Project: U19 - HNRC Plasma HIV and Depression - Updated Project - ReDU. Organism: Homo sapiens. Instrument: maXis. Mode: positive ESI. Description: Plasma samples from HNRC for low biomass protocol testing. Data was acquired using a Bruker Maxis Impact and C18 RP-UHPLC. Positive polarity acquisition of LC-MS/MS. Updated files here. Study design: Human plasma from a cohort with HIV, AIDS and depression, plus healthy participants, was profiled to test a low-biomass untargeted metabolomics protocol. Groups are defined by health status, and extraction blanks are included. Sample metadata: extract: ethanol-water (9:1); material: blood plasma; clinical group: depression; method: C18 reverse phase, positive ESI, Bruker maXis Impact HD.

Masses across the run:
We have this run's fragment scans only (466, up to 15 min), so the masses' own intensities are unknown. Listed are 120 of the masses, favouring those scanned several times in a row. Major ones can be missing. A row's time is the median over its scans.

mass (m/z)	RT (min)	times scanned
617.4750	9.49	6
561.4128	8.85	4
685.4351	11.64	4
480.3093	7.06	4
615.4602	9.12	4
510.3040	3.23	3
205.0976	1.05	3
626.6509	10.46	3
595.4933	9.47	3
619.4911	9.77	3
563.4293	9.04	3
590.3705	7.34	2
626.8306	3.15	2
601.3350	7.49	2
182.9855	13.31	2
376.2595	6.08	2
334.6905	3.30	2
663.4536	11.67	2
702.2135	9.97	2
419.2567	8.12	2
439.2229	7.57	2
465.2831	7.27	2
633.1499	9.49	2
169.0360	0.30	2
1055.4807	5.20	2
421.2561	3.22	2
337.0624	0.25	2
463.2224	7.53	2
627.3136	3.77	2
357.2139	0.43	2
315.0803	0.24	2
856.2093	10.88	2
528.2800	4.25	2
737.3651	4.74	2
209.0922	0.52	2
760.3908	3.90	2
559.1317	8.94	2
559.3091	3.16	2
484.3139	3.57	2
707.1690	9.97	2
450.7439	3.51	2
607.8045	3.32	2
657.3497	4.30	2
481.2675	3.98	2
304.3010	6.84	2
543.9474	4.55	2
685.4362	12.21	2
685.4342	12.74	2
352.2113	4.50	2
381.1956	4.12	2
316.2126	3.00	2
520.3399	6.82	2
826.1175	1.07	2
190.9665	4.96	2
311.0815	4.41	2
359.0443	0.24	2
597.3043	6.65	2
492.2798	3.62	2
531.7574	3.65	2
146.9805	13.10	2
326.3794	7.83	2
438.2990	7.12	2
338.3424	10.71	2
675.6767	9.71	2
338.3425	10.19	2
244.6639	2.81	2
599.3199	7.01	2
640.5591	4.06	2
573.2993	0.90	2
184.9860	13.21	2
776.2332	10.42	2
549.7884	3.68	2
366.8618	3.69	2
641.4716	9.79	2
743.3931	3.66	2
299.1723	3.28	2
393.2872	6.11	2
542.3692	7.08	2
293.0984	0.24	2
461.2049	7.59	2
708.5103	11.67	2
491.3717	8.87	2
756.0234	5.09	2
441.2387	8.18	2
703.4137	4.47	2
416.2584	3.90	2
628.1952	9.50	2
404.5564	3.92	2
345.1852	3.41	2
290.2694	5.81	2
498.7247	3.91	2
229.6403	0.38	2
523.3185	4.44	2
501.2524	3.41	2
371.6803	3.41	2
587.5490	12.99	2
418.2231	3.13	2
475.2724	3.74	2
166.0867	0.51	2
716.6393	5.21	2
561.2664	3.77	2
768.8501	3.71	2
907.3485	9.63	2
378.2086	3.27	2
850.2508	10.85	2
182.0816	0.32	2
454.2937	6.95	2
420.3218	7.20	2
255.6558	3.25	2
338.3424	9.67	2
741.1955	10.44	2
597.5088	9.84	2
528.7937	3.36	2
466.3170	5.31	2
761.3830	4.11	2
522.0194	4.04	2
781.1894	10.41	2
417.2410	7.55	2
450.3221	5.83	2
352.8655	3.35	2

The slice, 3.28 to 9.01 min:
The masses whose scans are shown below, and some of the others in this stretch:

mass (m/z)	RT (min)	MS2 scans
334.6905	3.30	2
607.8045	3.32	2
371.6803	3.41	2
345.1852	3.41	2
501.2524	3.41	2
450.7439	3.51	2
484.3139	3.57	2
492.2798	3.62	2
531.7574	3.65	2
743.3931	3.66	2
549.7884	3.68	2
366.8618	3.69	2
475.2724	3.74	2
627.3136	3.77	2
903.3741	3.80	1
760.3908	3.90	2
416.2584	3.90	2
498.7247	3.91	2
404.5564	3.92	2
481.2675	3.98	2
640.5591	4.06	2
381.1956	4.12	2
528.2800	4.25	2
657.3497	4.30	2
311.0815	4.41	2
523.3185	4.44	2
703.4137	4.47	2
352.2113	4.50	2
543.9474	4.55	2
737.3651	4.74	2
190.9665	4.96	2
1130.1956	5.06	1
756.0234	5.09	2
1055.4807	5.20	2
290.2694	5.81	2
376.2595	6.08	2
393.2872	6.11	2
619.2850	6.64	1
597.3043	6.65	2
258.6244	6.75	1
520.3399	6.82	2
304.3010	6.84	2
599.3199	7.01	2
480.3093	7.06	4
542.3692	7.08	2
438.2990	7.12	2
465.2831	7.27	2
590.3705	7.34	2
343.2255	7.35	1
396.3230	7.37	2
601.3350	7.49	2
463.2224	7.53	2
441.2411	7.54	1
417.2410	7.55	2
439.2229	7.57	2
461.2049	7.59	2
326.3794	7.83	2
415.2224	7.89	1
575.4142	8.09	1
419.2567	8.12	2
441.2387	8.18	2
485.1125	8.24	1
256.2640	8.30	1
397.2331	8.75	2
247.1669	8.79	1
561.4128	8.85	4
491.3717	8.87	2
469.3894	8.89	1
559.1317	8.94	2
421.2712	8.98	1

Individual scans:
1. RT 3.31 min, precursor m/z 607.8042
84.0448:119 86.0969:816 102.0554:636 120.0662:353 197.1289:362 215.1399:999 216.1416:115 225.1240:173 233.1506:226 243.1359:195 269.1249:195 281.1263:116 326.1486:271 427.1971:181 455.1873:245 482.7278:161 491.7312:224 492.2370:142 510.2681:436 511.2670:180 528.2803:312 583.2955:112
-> Fragments with one fitting formula: 120.0662 C4H10NO3+, 102.0554 C4H8NO2+, 86.0969 C5H12N+, 84.0448 C4H6NO+. Possible markers: 86.0969 (leucine or isoleucine immonium). No formula scored well. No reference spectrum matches.

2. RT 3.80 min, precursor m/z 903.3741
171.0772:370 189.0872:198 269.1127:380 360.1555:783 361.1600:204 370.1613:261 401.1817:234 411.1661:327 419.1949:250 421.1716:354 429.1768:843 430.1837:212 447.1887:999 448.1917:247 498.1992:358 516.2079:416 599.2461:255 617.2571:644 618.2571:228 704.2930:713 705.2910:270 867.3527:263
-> Losses from the precursor: 2 H2O to 867.3527. Fragments with one fitting formula: 171.0772 C7H11N2O3+. No formula scored well. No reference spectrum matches.

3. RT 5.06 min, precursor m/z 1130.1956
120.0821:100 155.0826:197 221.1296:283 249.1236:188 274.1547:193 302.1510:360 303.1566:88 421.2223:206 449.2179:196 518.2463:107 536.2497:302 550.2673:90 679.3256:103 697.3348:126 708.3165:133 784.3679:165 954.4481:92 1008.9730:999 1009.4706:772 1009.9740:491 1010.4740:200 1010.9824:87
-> Fragments with one fitting formula: 155.0826 C7H11N2O2+. No formula scored well. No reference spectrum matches.

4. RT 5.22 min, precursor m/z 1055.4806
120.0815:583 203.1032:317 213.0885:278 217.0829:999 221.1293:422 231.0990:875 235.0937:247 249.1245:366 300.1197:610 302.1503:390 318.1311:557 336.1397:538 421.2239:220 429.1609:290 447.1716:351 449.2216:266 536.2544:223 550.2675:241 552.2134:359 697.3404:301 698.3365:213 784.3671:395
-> Fragments with one fitting formula: 120.0815 C8H10N+. Possible markers: 120.0815 (phenylalanine immonium). No formula scored well. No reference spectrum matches.

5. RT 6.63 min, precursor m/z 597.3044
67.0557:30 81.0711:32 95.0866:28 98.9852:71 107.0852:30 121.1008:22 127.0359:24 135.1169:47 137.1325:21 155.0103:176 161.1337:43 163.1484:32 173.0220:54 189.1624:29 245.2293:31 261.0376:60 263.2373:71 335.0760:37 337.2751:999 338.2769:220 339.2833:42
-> Tentatively the lipid LPI 18:2 (C27H49O12P, [M+H]+). Confidence 0.67.
Fragment ions:
m/z 337.2751 C21H37O3+
m/z 263.2373 C18H31O+
m/z 261.0376 C6H14O9P+
m/z 173.0220 C3H10O6P+
m/z 161.1337 C12H17+
m/z 155.0103 C3H8O5P+
m/z 135.1169 C10H15+
m/z 98.9852 H4O4P+

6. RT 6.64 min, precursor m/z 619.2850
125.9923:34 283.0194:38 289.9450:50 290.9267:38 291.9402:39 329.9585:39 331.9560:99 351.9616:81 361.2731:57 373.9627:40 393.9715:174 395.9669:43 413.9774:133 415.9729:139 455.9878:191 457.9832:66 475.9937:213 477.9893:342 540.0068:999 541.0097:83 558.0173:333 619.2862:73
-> Comes out with scan 5, and the two masses fit one molecule, C27H49O12P, as [M+H]+ there and [M+Na]+ here. So this ion is probably C27H49NaO12P+.

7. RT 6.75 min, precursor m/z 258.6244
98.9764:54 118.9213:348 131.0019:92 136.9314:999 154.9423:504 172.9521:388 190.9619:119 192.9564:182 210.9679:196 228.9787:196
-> Reads as inorganic or metal-containing ion. Confidence 0.80.

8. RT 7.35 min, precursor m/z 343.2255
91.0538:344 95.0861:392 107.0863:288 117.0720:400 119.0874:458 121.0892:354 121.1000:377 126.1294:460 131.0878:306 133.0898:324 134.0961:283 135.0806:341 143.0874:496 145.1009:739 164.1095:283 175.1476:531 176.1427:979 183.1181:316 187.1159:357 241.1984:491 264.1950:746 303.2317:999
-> Ion formula probably C20H32NaO3+. Much of the strong signal is not assigned to this ion.

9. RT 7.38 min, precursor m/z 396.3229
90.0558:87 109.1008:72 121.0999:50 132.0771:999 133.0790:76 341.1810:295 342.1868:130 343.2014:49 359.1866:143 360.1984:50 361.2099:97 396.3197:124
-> Ion formula probably C22H42N3O3+. Confidence 0.53.
Fragment ions:
m/z 396.3197 C22H42N3O3+ precursor
m/z 132.0771 C4H10N3O2+
m/z 109.1008 C8H13+
m/z 90.0558 C3H8NO2+

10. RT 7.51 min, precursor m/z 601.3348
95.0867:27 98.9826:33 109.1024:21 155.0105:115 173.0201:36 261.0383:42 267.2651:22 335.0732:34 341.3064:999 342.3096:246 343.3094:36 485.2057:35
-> Likely the lipid LPI 18:0 (C27H53O12P, [M+H]+). This scan alone may not settle the call. Confidence 0.74.
Fragment ions:
m/z 341.3064 C21H41O3+
m/z 261.0383 C6H14O9P+
m/z 155.0105 C3H8O5P+

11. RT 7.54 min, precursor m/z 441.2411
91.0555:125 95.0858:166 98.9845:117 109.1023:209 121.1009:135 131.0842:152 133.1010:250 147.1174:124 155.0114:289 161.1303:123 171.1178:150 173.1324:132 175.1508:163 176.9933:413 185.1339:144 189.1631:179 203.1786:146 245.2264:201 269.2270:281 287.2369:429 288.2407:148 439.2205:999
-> Fragments with one fitting formula: 173.1324 C13H17+, 171.1178 C13H15+, 147.1174 C11H15+, 95.0858 C7H11+. No formula scored well. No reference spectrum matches.

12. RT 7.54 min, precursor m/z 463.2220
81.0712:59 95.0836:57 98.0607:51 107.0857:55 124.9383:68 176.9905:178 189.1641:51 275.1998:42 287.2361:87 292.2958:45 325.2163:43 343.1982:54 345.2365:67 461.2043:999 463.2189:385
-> Fragments with one fitting formula: 107.0857 C8H11+, 98.0607 C5H8NO+. No formula scored well. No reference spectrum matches.

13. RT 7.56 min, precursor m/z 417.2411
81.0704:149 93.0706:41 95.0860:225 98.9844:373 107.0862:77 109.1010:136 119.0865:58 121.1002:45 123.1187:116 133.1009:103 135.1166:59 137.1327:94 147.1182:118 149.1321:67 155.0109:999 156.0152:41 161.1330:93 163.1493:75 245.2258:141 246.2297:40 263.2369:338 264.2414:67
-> Ion formula probably C21H38O6P+. Confidence 0.64.
Structure candidates for C21H37O6P [M+H]+, most likely first:
CPA(18:2(9Z,12Z)/0:0), CCCCCC=CCC=CCCCCCCCC(=O)OCC1COP(=O)(O)O1 (43%)
other (57%)
Fragment ions:
m/z 263.2369 C18H31O+ (loss of C3H7O5P)
m/z 163.1493 C12H19+
m/z 161.1330 C12H17+
m/z 155.0109 C3H8O5P+
m/z 149.1321 C11H17+
m/z 147.1182 C11H15+
m/z 137.1327 C10H17+
m/z 135.1166 C10H15+
m/z 133.1009 C10H13+
m/z 119.0865 C9H11+
m/z 109.1010 C8H13+
m/z 107.0862 C8H11+
m/z 98.9844 H4O4P+
m/z 95.0860 C7H11+
m/z 93.0706 C7H9+
m/z 81.0704 C6H9+

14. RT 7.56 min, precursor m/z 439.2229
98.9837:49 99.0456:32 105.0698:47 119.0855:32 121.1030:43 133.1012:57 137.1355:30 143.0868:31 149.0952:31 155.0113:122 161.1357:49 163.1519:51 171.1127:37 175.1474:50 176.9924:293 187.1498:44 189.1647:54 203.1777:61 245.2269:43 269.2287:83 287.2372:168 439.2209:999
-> Fragments with one fitting formula: 133.1012 C10H13+, 119.0855 C9H11+, 105.0698 C8H9+. No formula scored well. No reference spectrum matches.

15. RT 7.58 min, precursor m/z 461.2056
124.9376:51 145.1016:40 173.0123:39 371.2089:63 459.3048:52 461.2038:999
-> Ion formula probably C25H30N2NaO5+.

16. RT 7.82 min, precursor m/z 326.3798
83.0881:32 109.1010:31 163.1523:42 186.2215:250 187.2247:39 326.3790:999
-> [M]+ of C22H48N; a weak lead is Didecyl-dimethylammonium, CCCCCCCCCC[N+](C)(C)CCCCCCCCCC or something close to it. Confidence 0.65.
Fragment ions:
m/z 326.3790 C22H48N+ precursor
m/z 186.2215 C12H28N+ (loss of C10H20)

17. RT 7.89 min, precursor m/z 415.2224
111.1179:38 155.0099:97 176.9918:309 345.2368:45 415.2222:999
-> Composition C19H37NaO6P+; not identified further. This scan alone may not settle the call.

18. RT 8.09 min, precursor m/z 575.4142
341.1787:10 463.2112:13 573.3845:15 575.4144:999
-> Composition C29H60NaO9+; not identified further. This ion alone may not settle the call.

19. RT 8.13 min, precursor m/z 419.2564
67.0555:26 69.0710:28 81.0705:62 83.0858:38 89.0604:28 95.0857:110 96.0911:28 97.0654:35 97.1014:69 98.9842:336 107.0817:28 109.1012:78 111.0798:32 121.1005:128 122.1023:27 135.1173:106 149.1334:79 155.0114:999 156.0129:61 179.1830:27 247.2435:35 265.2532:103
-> [M+H]+ of C21H39O6P; a weak lead is CPA(18:1(9Z)/0:0), CCCCCCCCC=CCCCCCCCC(=O)OCC1COP(=O)(O)O1 or something close to it. Confidence 0.50. Class: Glycerophospholipids.
Fragment ions:
m/z 265.2532 C18H33O+ (loss of C3H7O5P)
m/z 155.0114 C3H8O5P+
m/z 149.1334 C11H17+
m/z 135.1173 C10H15+
m/z 109.1012 C8H13+
m/z 98.9842 H4O4P+
m/z 97.1014 C7H13+
m/z 95.0857 C7H11+
m/z 81.0705 C6H9+

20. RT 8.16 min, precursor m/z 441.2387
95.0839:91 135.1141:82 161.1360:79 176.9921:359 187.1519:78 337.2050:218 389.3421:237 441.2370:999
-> Elutes with scan 19, and the two masses fit one molecule, C21H39O6P, as [M+H]+ there and [M+Na]+ here. That would make the ion C21H39NaO6P+.

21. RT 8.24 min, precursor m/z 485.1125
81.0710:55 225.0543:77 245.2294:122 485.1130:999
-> Composition C23H21F3N2NaO3S+; not identified further. This ion alone may not settle the call. Confidence 0.90.
Fragment ions:
m/z 485.1130 C23H21F3N2NaO3S+ precursor
m/z 81.0710 C6H9+

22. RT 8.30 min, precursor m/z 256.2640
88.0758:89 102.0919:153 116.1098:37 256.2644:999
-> [M+H]+ of C16H33NO; a weak lead is Palmitamide, CCCCCCCCCCCCCCCC(N)=O or something close to it. Confidence 0.69. Class: Fatty Acyls.
Fragment ions:
m/z 256.2644 C16H34NO+ precursor
m/z 102.0919 C5H12NO+ (loss of C11H22)
m/z 88.0758 C4H10NO+ (loss of C12H24)

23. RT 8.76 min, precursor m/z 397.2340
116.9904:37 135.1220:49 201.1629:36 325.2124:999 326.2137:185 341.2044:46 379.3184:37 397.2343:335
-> Ranked ion formulas (unconfirmed): C20H33N2O6+ 0.11. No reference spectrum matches.

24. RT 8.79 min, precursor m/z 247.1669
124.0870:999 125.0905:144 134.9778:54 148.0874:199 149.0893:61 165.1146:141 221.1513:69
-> Ion formula probably C12H19N6+. Confidence 0.74.
Fragment ions:
m/z 221.1513 C10H17N6+ (loss of C2H2)
m/z 165.1146 C8H13N4+ (loss of C4H6N2)
m/z 148.0874 C8H10N3+ (loss of C4H9N3)
m/z 124.0870 C6H10N3+ (loss of C6H9N3)

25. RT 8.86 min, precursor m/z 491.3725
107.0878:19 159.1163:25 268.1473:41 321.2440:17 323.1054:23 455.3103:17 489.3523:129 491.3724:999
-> Ion formula probably C30H51O5+. This scan alone may not settle the call.

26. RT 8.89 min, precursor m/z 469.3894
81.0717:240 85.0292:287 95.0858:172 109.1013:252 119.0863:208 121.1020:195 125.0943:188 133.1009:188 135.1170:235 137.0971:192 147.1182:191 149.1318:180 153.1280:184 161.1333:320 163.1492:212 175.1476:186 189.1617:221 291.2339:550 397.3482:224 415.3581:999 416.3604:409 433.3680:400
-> Ion formula probably C28H53O5+. Confidence 0.71.
Fragment ions:
m/z 433.3680 C28H49O3+ (loss of 2 H2O)
m/z 415.3581 C28H47O2+ (loss of 3 H2O)
m/z 397.3482 C28H45O+
m/z 163.1492 C12H19+
m/z 161.1333 C12H17+
m/z 153.1280 C10H17O+
m/z 147.1182 C11H15+
m/z 137.0971 C9H13O+
m/z 135.1170 C10H15+
m/z 133.1009 C10H13+
m/z 121.1020 C9H13+
m/z 119.0863 C9H11+
m/z 109.1013 C8H13+
m/z 95.0858 C7H11+
m/z 85.0292 C4H5O2+

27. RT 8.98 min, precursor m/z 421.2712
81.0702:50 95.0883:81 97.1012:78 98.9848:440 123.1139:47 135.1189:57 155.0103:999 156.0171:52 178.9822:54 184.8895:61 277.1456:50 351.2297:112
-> Likely formula C21H41O6P ([M+H]+, ion C21H42O6P+). Confidence 0.73.
Fragment ions:
m/z 351.2297 C17H36O5P+ (loss of C4H6O)
m/z 155.0103 C3H8O5P+
m/z 98.9848 H4O4P+
m/z 97.1012 C7H13+
m/z 81.0702 C6H9+

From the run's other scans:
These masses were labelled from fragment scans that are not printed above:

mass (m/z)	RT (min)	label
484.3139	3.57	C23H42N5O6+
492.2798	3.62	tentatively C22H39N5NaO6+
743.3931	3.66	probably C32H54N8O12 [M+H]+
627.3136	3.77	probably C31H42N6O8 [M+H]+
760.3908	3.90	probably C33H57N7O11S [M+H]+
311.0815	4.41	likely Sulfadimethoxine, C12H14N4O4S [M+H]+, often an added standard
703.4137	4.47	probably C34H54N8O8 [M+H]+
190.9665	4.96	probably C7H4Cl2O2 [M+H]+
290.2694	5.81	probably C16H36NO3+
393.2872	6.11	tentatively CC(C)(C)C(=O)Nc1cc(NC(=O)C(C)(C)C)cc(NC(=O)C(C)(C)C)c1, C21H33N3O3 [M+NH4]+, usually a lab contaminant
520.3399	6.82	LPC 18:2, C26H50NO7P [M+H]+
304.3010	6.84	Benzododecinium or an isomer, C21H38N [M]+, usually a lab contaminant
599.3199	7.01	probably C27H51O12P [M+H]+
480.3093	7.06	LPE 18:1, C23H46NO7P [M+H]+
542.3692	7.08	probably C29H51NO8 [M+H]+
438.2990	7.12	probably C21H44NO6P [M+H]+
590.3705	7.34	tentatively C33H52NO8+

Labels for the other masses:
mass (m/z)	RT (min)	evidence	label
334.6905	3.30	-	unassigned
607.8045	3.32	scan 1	unassigned
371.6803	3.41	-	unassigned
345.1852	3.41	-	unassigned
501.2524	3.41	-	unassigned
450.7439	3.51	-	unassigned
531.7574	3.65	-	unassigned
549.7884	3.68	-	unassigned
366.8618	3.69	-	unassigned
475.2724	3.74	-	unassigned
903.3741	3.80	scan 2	unassigned
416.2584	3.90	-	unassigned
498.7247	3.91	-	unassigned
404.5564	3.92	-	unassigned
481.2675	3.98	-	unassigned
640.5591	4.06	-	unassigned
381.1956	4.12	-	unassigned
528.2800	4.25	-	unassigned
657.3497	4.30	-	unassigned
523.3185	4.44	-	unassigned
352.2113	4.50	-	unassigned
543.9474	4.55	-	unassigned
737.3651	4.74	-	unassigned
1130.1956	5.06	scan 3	unassigned
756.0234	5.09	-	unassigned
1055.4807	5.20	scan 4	unassigned
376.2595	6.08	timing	probably [M+H]+ of the molecule that gives 393.2872 (C21H33N3O3), usually a lab contaminant
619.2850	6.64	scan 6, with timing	probably [M+Na]+ of the molecule that gives 597.3043 (tentatively LPI 18:2)
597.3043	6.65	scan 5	tentatively LPI 18:2, C27H49O12P [M+H]+
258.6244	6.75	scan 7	probably an inorganic or metal-containing ion
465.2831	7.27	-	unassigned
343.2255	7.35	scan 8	tentatively C20H32NaO3+ (the spectrum may be mixed)
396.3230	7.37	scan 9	tentatively C22H42N3O3+
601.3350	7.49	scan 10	likely LPI 18:0, C27H53O12P [M+H]+
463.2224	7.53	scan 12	unassigned
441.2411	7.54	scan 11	unassigned
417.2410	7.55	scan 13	tentatively C21H38O6P+
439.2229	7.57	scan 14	unassigned
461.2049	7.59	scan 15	tentatively C25H30N2NaO5+
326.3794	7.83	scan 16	tentatively Didecyl-dimethylammonium or an isomer, C22H48N [M]+, usually a lab contaminant
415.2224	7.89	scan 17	probably C19H37NaO6P+
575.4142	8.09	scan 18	probably C29H60NaO9+
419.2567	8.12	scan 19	tentatively CPA(18:1(9Z)/0:0) or an isomer, C21H39O6P [M+H]+
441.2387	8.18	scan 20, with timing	probably [M+Na]+ of the molecule that gives 419.2567 (tentatively CPA(18:1(9Z)/0:0) or an isomer)
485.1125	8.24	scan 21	probably C23H21F3N2NaO3S+
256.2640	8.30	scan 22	tentatively Palmitamide or an isomer, C16H33NO [M+H]+, usually a lab contaminant
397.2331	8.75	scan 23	unassigned
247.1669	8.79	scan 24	tentatively C12H19N6+
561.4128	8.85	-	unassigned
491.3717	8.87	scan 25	tentatively C30H51O5+
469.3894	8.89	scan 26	tentatively C28H53O5+
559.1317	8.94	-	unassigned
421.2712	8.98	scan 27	probably C21H41O6P [M+H]+

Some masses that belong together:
- At 6.11 min, 2 masses probably come from one molecule, tentatively CC(C)(C)C(=O)Nc1cc(NC(=O)C(C)(C)C)cc(NC(=O)C(C)(C)C)c1 (C21H33N3O3), usually a lab contaminant: 393.2872 [M+NH4]+ and 376.2595 [M+H]+.
- At 6.65 min, 2 masses probably come from one molecule, tentatively LPI 18:2 (C27H49O12P): 597.3043 [M+H]+ and 619.2850 [M+Na]+.
- At 8.12 min, 2 masses probably come from one molecule, tentatively CPA(18:1(9Z)/0:0) or an isomer (C21H39O6P): 419.2567 [M+H]+ and 441.2387 [M+Na]+.